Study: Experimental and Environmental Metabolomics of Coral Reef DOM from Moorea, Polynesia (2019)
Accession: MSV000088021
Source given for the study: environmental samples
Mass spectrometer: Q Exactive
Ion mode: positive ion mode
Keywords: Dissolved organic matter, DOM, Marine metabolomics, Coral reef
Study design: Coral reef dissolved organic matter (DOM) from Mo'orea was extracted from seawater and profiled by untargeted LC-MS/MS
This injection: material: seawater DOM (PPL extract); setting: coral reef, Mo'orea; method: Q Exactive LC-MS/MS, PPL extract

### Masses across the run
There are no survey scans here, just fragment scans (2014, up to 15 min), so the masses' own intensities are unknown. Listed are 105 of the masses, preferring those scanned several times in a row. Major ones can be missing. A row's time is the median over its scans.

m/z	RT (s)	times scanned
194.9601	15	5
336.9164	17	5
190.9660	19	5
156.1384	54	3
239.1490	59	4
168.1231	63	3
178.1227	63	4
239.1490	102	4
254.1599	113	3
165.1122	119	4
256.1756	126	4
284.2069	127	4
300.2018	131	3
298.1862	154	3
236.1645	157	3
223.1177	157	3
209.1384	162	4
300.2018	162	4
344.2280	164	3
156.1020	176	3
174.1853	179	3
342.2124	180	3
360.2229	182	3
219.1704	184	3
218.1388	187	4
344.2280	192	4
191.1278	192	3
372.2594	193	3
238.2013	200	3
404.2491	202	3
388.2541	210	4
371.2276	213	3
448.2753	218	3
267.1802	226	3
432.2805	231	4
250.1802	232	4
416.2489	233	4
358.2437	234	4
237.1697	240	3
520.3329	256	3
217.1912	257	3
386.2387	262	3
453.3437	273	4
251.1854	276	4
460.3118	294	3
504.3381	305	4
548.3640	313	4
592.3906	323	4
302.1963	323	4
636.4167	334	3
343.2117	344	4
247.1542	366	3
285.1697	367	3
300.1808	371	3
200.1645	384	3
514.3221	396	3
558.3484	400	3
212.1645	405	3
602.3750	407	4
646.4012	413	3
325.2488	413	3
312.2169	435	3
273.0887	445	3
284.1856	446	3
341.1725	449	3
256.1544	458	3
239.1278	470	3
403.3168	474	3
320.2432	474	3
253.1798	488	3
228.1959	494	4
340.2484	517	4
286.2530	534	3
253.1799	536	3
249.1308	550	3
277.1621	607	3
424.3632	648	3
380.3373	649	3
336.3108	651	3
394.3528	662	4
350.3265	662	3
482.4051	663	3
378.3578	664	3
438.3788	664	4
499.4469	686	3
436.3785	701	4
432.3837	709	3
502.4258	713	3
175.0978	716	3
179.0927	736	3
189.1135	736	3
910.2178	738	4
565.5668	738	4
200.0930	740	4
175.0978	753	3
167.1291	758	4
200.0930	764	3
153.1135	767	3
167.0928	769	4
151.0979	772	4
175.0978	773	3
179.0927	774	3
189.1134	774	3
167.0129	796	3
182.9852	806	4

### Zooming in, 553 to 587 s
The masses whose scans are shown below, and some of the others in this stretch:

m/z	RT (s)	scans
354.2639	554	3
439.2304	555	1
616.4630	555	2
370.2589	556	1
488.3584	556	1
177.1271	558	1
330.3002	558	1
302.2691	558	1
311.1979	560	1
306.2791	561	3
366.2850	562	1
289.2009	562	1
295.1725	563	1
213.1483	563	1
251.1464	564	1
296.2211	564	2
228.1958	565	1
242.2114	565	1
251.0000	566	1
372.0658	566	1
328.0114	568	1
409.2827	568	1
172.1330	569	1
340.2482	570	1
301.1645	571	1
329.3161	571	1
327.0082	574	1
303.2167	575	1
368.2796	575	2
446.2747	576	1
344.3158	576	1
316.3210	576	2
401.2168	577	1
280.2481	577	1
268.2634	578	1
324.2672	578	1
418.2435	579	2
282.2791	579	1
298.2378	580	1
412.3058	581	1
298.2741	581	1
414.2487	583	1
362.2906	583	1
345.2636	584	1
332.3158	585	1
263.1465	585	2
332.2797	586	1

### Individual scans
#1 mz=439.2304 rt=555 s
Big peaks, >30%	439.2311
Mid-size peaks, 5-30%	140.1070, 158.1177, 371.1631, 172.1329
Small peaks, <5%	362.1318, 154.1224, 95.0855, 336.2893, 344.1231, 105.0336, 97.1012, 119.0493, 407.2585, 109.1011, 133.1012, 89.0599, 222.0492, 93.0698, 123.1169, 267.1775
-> Tentative composition C21H36NaO8+. This ion alone may not settle the call.

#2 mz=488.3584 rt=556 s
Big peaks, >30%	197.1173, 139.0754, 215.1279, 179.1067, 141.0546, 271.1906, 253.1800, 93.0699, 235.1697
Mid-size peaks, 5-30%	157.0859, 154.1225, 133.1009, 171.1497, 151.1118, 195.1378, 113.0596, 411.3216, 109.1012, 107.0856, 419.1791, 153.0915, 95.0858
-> Tentative composition C26H50NO7+. (p = 0.84).
Fragment ions: 93.0699 C7H9+ | 95.0858 C7H11+ | 107.0856 C8H11+ | 109.1012 C8H13+ | 113.0596 C6H9O2+ | 133.1009 C10H13+ | 139.0754 C8H11O2+ | 141.0546 C7H9O3+ | 151.1118 C10H15O+ | 153.0915 C9H13O2+ | 154.1225 C9H16NO+ | 157.0859 C8H13O3+ | 179.1067 C11H15O2+ | 195.1378 C12H19O2+ | 197.1173 C11H17O3+ | 215.1279 C11H19O4+ | 235.1697 C15H23O2+ | 253.1800 C15H25O3+ | 271.1906 C15H27O4+

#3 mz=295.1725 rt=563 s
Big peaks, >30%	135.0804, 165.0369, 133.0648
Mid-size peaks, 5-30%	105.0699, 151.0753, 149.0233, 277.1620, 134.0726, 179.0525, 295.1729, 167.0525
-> Tentative composition C17H27O2S+. (p = 0.79).
Fragment ions: 105.0699 C8H9+ | 133.0648 C9H9O+ | 134.0726 C9H10O+• | 135.0804 C9H11O+ | 151.0753 C9H11O2+ | 165.0369 C9H9OS+ | 167.0525 C9H11OS+ | 179.0525 C10H11OS+ | 277.1620 C17H25OS+ loss of H2O | 295.1729 C17H27O2S+ precursor

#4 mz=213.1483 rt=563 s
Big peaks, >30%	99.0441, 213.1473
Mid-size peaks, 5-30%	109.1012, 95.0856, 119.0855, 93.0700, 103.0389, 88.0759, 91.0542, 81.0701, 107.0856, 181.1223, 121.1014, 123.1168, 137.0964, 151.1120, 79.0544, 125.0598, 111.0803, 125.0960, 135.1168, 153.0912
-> Ion formula C12H21O3+; adduct and structure open. (p = 1.00).
Fragment ions: 79.0544 C6H7+ | 81.0701 C6H9+ | 91.0542 C7H7+ | 93.0700 C7H9+ | 95.0856 C7H11+ | 99.0441 C5H7O2+ | 103.0389 C4H7O3+ | 107.0856 C8H11+ | 109.1012 C8H13+ | 111.0803 C7H11O+ | 119.0855 C9H11+ | 121.1014 C9H13+ loss of C3H8O3 | 123.1168 C9H15+ loss of C3H6O3 | 125.0598 C7H9O2+ loss of C5H12O | 125.0960 C8H13O+ loss of C4H8O2 | 135.1168 C10H15+ loss of C2H6O3 | 137.0964 C9H13O+ loss of C3H8O2 | 151.1120 C10H15O+ loss of C2H6O2 | 153.0912 C9H13O2+ loss of C3H8O | 181.1223 C11H17O2+ loss of CH4O | 213.1473 C12H21O3+ precursor

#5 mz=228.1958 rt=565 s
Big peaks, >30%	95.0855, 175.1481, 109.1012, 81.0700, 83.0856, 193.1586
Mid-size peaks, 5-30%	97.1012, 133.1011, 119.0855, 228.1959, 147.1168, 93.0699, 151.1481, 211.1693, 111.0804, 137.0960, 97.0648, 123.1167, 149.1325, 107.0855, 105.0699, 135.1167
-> Ion formula C13H26NO2+; adduct and structure open. (p = 1.00).
Fragment ions: 81.0700 C6H9+ | 83.0856 C6H11+ | 93.0699 C7H9+ | 95.0855 C7H11+ | 97.0648 C6H9O+ | 97.1012 C7H13+ | 105.0699 C8H9+ | 107.0855 C8H11+ | 109.1012 C8H13+ | 111.0804 C7H11O+ | 119.0855 C9H11+ | 123.1167 C9H15+ | 133.1011 C10H13+ | 135.1167 C10H15+ | 147.1168 C11H15+ | 149.1325 C11H17+ | 151.1481 C11H19+ loss of C2H7NO2 | 175.1481 C13H19+ loss of 2 H2O + NH3 | 193.1586 C13H21O+ loss of H2O + NH3 | 211.1693 C13H23O2+ loss of NH3 | 228.1959 C13H26NO2+ precursor

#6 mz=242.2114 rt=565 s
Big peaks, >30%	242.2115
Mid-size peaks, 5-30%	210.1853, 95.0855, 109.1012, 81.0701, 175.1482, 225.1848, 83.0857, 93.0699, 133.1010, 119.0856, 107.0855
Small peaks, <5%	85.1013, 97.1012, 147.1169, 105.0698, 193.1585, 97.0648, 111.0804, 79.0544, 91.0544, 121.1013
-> Ion formula C14H28NO2+; adduct and structure open. (p = 1.00).
Fragment ions: 79.0544 C6H7+ | 81.0701 C6H9+ | 83.0857 C6H11+ | 85.1013 C6H13+ | 91.0544 C7H7+ | 93.0699 C7H9+ | 95.0855 C7H11+ | 97.0648 C6H9O+ | 97.1012 C7H13+ | 105.0698 C8H9+ | 107.0855 C8H11+ | 109.1012 C8H13+ | 111.0804 C7H11O+ | 119.0856 C9H11+ | 121.1013 C9H13+ | 133.1010 C10H13+ | 147.1169 C11H15+ | 175.1482 C13H19+ | 193.1585 C13H21O+ | 210.1853 C13H24NO+ loss of CH4O | 225.1848 C14H25O2+ loss of NH3 | 242.2115 C14H28NO2+ precursor

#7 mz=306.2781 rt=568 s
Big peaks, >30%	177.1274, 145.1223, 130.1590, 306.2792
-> Likely formula C20H35NO ([M+H]+, ion C20H36NO+). (p = 0.75). Class: Benzene and substituted derivatives.
Fragment ions: 130.1590 C8H20N+ | 177.1274 C12H17O+ | 306.2792 C20H36NO+ precursor
Chance of each structure for C20H35NO [M+H]+: 34% 2-tert-butyl-6-[(dibutylamino)methyl]-4-methylphenol, CCCCN(CCCC)Cc1cc(C)cc(C(C)(C)C)c1O | 4% 2-tert-butyl-4-[(dibutylamino)methyl]-6-methylphenol, CCCCN(CCCC)Cc1cc(C)c(O)c(C(C)(C)C)c1 | 62% other

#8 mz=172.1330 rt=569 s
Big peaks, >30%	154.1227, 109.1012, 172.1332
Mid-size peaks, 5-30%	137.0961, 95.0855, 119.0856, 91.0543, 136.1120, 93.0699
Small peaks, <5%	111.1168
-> C9H17NO2, seen as [M+H]+. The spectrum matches gabapentin, NCC1(CC(=O)O)CCCCC1 (MSI level 2). Class: Carboxylic acids and derivatives.
Fragment ions: 91.0543 C7H7+ | 93.0699 C7H9+ | 95.0855 C7H11+ loss of C2H7NO2 | 109.1012 C8H13+ loss of CH5NO2 | 119.0856 C9H11+ loss of 2 H2O + NH3 | 136.1120 C9H14N+ loss of 2 H2O | 137.0961 C9H13O+ loss of H2O + NH3 | 154.1227 C9H16NO+ loss of H2O | 172.1332 C9H18NO2+ precursor

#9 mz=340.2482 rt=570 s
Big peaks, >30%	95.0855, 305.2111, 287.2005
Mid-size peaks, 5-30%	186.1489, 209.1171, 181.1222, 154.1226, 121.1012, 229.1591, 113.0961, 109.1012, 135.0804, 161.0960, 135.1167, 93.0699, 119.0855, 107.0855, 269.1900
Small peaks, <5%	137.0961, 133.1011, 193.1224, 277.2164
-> Ion formula C19H34NO4+; adduct and structure open. (p = 1.00).
Fragment ions: 93.0699 C7H9+ | 95.0855 C7H11+ | 107.0855 C8H11+ | 109.1012 C8H13+ | 113.0961 C7H13O+ | 119.0855 C9H11+ | 121.1012 C9H13+ | 133.1011 C10H13+ | 135.0804 C9H11O+ | 135.1167 C10H15+ | 137.0961 C9H13O+ | 154.1226 C9H16NO+ | 161.0960 C11H13O+ | 181.1222 C11H17O2+ | 186.1489 C10H20NO2+ | 193.1224 C12H17O2+ | 209.1171 C12H17O3+ | 229.1591 C16H21O+ | 269.1900 C19H25O+ | 277.2164 C18H29O2+ loss of CH5NO2 | 287.2005 C19H27O2+ loss of 2 H2O + NH3 | 305.2111 C19H29O3+ loss of H2O + NH3

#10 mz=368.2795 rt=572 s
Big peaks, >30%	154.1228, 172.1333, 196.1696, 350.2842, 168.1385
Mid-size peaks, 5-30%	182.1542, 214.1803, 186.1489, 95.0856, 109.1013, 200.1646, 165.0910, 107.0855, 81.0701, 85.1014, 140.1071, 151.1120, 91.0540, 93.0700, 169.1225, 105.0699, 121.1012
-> Ion formula C21H38NO4+; adduct and structure open. (p = 0.99).
Fragment ions: 81.0701 C6H9+ | 85.1014 C6H13+ | 91.0540 C7H7+ | 93.0700 C7H9+ | 95.0856 C7H11+ | 105.0699 C8H9+ | 107.0855 C8H11+ | 109.1013 C8H13+ | 121.1012 C9H13+ | 140.1071 C8H14NO+ | 151.1120 C10H15O+ | 154.1228 C9H16NO+ | 165.0910 C10H13O2+ | 168.1385 C10H18NO+ | 169.1225 C10H17O2+ | 172.1333 C9H18NO2+ | 182.1542 C11H20NO+ | 186.1489 C10H20NO2+ | 196.1696 C12H22NO+ | 200.1646 C11H22NO2+ | 214.1803 C12H24NO2+

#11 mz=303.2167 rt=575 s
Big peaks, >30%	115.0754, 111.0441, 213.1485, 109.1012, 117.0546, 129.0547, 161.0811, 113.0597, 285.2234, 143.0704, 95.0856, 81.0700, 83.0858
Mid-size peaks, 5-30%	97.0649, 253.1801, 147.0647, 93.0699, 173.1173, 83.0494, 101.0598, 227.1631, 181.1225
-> Likely formula C16H30O5 ([M+H]+, ion C16H31O5+). (p = 0.96).
Fragment ions: 81.0700 C6H9+ | 83.0494 C5H7O+ | 83.0858 C6H11+ | 93.0699 C7H9+ | 95.0856 C7H11+ | 97.0649 C6H9O+ | 101.0598 C5H9O2+ | 109.1012 C8H13+ | 111.0441 C6H7O2+ | 113.0597 C6H9O2+ | 115.0754 C6H11O2+ | 117.0546 C5H9O3+ | 129.0547 C6H9O3+ | 143.0704 C7H11O3+ | 147.0647 C6H11O4+ | 161.0811 C7H13O4+ | 173.1173 C9H17O3+ | 213.1485 C12H21O3+ loss of C4H10O2 | 253.1801 C15H25O3+

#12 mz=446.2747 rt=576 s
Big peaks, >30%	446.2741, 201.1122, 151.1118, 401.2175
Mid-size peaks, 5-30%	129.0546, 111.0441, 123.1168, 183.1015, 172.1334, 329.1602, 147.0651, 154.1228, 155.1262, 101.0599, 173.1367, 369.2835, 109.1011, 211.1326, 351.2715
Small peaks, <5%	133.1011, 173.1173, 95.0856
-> Likely formula C22H36O8 ([M+NH4]+, ion C22H40NO8+). (p = 0.90).
Fragment ions: 95.0856 C7H11+ | 101.0599 C5H9O2+ | 109.1011 C8H13+ | 111.0441 C6H7O2+ | 123.1168 C9H15+ | 129.0546 C6H9O3+ | 133.1011 C10H13+ | 147.0651 C6H11O4+ | 151.1118 C10H15O+ | 154.1228 C9H16NO+ | 172.1334 C9H18NO2+ | 173.1173 C9H17O3+ | 183.1015 C10H15O3+ | 201.1122 C10H17O4+ | 211.1326 C12H19O3+ | 329.1602 C16H25O7+ | 401.2175 C20H33O8+ loss of C2H7N | 446.2741 C22H40NO8+ precursor

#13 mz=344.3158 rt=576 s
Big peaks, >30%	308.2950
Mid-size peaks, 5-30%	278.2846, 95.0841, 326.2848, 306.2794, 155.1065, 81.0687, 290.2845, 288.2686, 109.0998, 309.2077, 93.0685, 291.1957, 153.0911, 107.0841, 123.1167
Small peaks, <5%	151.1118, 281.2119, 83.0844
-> Likely formula C20H41NO3 ([M+H]+, ion C20H42NO3+). (p = 0.97).
Fragment ions: 123.1167 C9H15+ | 151.1118 C10H15O+ | 153.0911 C9H13O2+ | 155.1065 C9H15O2+ | 278.2846 C19H36N+ | 290.2845 C20H36N+ loss of 3 H2O | 308.2950 C20H38NO+ loss of 2 H2O

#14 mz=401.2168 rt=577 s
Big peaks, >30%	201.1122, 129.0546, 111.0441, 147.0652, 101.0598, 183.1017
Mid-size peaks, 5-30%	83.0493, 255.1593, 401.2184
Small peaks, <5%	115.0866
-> Ion formula C20H33O8+; adduct and structure open. (p = 1.00). Class: Carboxylic acids and derivatives.
Fragment ions: 83.0493 C5H7O+ | 101.0598 C5H9O2+ | 111.0441 C6H7O2+ | 129.0546 C6H9O3+ | 147.0652 C6H11O4+ | 183.1017 C10H15O3+ | 201.1122 C10H17O4+ | 255.1593 C14H23O4+ | 401.2184 C20H33O8+ precursor

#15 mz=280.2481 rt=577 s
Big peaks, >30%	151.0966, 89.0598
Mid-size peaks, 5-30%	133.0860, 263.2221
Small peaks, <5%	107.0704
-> Likely formula C14H30O4 ([M+NH4]+, ion C14H34NO4+). (p = 0.99). Class: Organooxygen compounds.
Fragment ions: 107.0704 C4H11O3+ | 151.0966 C6H15O4+ | 263.2221 C14H31O4+ loss of NH3
Chance of each structure for C14H30O4 [M+NH4]+: 43% 2-[2-(2-octoxyethoxy)ethoxy]ethanol, CCCCCCCCOCCOCCOCCO | 57% other

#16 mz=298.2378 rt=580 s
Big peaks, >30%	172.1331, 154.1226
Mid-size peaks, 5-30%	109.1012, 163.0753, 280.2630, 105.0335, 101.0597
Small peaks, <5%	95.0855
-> Ion formula C17H32NO3+; adduct and structure open. (p = 1.00).
Fragment ions: 95.0855 C7H11+ | 101.0597 C5H9O2+ | 105.0335 C7H5O+ | 109.1012 C8H13+ | 154.1226 C9H16NO+ | 163.0753 C10H11O2+ | 172.1331 C9H18NO2+

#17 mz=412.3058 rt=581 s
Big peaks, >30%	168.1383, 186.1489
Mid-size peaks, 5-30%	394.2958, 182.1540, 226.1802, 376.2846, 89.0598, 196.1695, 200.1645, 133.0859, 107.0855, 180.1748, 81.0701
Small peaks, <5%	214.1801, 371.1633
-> Likely formula C23H41NO5 ([M+H]+, ion C23H42NO5+). (p = 0.95).
Fragment ions: 81.0701 C6H9+ | 107.0855 C8H11+ | 168.1383 C10H18NO+ | 180.1748 C12H22N+ | 182.1540 C11H20NO+ | 186.1489 C10H20NO2+ | 196.1695 C12H22NO+ | 200.1645 C11H22NO2+ | 214.1801 C12H24NO2+ | 226.1802 C13H24NO2+ | 376.2846 C23H38NO3+ loss of 2 H2O | 394.2958 C23H40NO4+ loss of H2O

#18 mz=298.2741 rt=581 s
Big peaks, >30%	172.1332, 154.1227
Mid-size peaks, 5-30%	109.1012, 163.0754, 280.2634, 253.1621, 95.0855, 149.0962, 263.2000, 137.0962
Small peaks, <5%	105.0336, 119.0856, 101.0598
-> Ion formula C18H36NO2+; adduct and structure open. (p = 1.00).
Fragment ions: 95.0855 C7H11+ | 101.0598 C5H9O2+ | 109.1012 C8H13+ | 119.0856 C9H11+ | 137.0962 C9H13O+ | 149.0962 C10H13O+ | 154.1227 C9H16NO+ | 172.1332 C9H18NO2+ | 280.2634 C18H34NO+ loss of H2O

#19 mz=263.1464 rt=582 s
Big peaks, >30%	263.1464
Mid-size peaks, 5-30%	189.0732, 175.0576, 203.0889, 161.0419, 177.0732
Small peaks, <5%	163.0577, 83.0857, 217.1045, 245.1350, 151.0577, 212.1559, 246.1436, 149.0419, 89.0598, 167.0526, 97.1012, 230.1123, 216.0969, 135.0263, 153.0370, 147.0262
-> Ion formula C16H23OS+; adduct and structure open. (p = 0.91).
Fragment ions: 83.0857 C6H11+ | 97.1012 C7H13+ | 135.0263 C8H7S+ | 147.0262 C9H7S+ | 149.0419 C9H9S+ | 151.0577 C9H11S+ | 153.0370 C8H9OS+ | 161.0419 C10H9S+ | 163.0577 C10H11S+ | 167.0526 C9H11OS+ loss of C7H12 | 175.0576 C11H11S+ loss of C5H12O | 177.0732 C11H13S+ loss of C5H10O | 189.0732 C12H13S+ loss of C4H10O | 203.0889 C13H15S+ loss of C3H8O | 212.1559 C16H20+• | 217.1045 C14H17S+ loss of C2H6O | 263.1464 C16H23OS+ precursor

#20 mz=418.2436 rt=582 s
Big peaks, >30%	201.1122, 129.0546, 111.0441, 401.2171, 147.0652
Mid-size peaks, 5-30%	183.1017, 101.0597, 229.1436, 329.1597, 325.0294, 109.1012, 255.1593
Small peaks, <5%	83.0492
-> Ion formula C20H36NO8+; adduct and structure open. (p = 1.00).
Fragment ions: 83.0492 C5H7O+ | 101.0597 C5H9O2+ | 109.1012 C8H13+ | 111.0441 C6H7O2+ | 129.0546 C6H9O3+ | 147.0652 C6H11O4+ | 183.1017 C10H15O3+ | 201.1122 C10H17O4+ | 229.1436 C12H21O4+ | 255.1593 C14H23O4+ | 329.1597 C16H25O7+ loss of C4H11NO | 401.2171 C20H33O8+ loss of NH3

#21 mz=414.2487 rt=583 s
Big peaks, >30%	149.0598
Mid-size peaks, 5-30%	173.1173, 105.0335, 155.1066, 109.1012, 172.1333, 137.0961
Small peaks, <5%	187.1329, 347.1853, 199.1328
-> Ion formula C21H36NO7+; adduct and structure open. (p = 0.95).
Fragment ions: 105.0335 C7H5O+ | 109.1012 C8H13+ | 137.0961 C9H13O+ | 149.0598 C9H9O2+ | 155.1066 C9H15O2+ | 172.1333 C9H18NO2+ | 173.1173 C9H17O3+ | 187.1329 C10H19O3+ | 199.1328 C11H19O3+ | 347.1853 C20H27O5+

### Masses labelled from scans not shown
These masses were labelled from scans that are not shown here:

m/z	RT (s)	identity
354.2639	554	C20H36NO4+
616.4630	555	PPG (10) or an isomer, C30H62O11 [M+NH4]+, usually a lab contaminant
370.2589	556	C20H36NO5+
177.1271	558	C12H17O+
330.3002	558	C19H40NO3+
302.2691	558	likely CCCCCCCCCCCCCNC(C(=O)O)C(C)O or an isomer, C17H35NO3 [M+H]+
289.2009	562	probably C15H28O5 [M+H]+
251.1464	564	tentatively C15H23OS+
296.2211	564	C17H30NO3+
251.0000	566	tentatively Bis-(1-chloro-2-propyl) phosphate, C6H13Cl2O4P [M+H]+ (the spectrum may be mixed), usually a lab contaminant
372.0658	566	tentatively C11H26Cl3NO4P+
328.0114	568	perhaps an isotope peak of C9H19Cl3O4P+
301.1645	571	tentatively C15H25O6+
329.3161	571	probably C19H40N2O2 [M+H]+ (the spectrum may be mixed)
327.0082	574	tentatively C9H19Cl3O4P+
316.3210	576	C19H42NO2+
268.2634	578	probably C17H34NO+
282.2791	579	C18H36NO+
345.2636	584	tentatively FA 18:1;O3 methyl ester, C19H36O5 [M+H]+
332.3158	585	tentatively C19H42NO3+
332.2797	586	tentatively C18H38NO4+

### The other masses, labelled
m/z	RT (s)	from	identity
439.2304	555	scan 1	tentatively C21H36NaO8+
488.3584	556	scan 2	tentatively C26H50NO7+
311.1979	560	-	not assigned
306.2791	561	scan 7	probably C20H35NO [M+H]+
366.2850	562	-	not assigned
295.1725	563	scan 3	tentatively C17H27O2S+
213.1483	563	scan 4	C12H21O3+
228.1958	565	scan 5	C13H26NO2+
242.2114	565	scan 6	C14H28NO2+
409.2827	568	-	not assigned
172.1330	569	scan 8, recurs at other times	putatively gabapentin, C9H17NO2 [M+H]+ (perhaps background, or a peak's tail)
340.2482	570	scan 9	C19H34NO4+
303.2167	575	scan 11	probably C16H30O5 [M+H]+
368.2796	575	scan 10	C21H38NO4+
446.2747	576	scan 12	probably C22H36O8 [M+NH4]+
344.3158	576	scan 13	probably C20H41NO3 [M+H]+
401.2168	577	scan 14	C20H33O8+
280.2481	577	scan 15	probably C14H30O4 [M+NH4]+
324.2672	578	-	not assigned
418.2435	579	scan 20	C20H36NO8+
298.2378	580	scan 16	C17H32NO3+
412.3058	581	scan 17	probably C23H41NO5 [M+H]+
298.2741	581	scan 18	C18H36NO2+
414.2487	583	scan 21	C21H36NO7+
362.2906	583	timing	probably [M+NH4]+ of the molecule that gives 345.2636 (tentatively FA 18:1;O3 methyl ester)
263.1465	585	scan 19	C16H23OS+

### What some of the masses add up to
- At 584 s, 2 masses probably come from one molecule, tentatively FA 18:1;O3 methyl ester (C19H36O5): 345.2636 [M+H]+ and 362.2906 [M+NH4]+.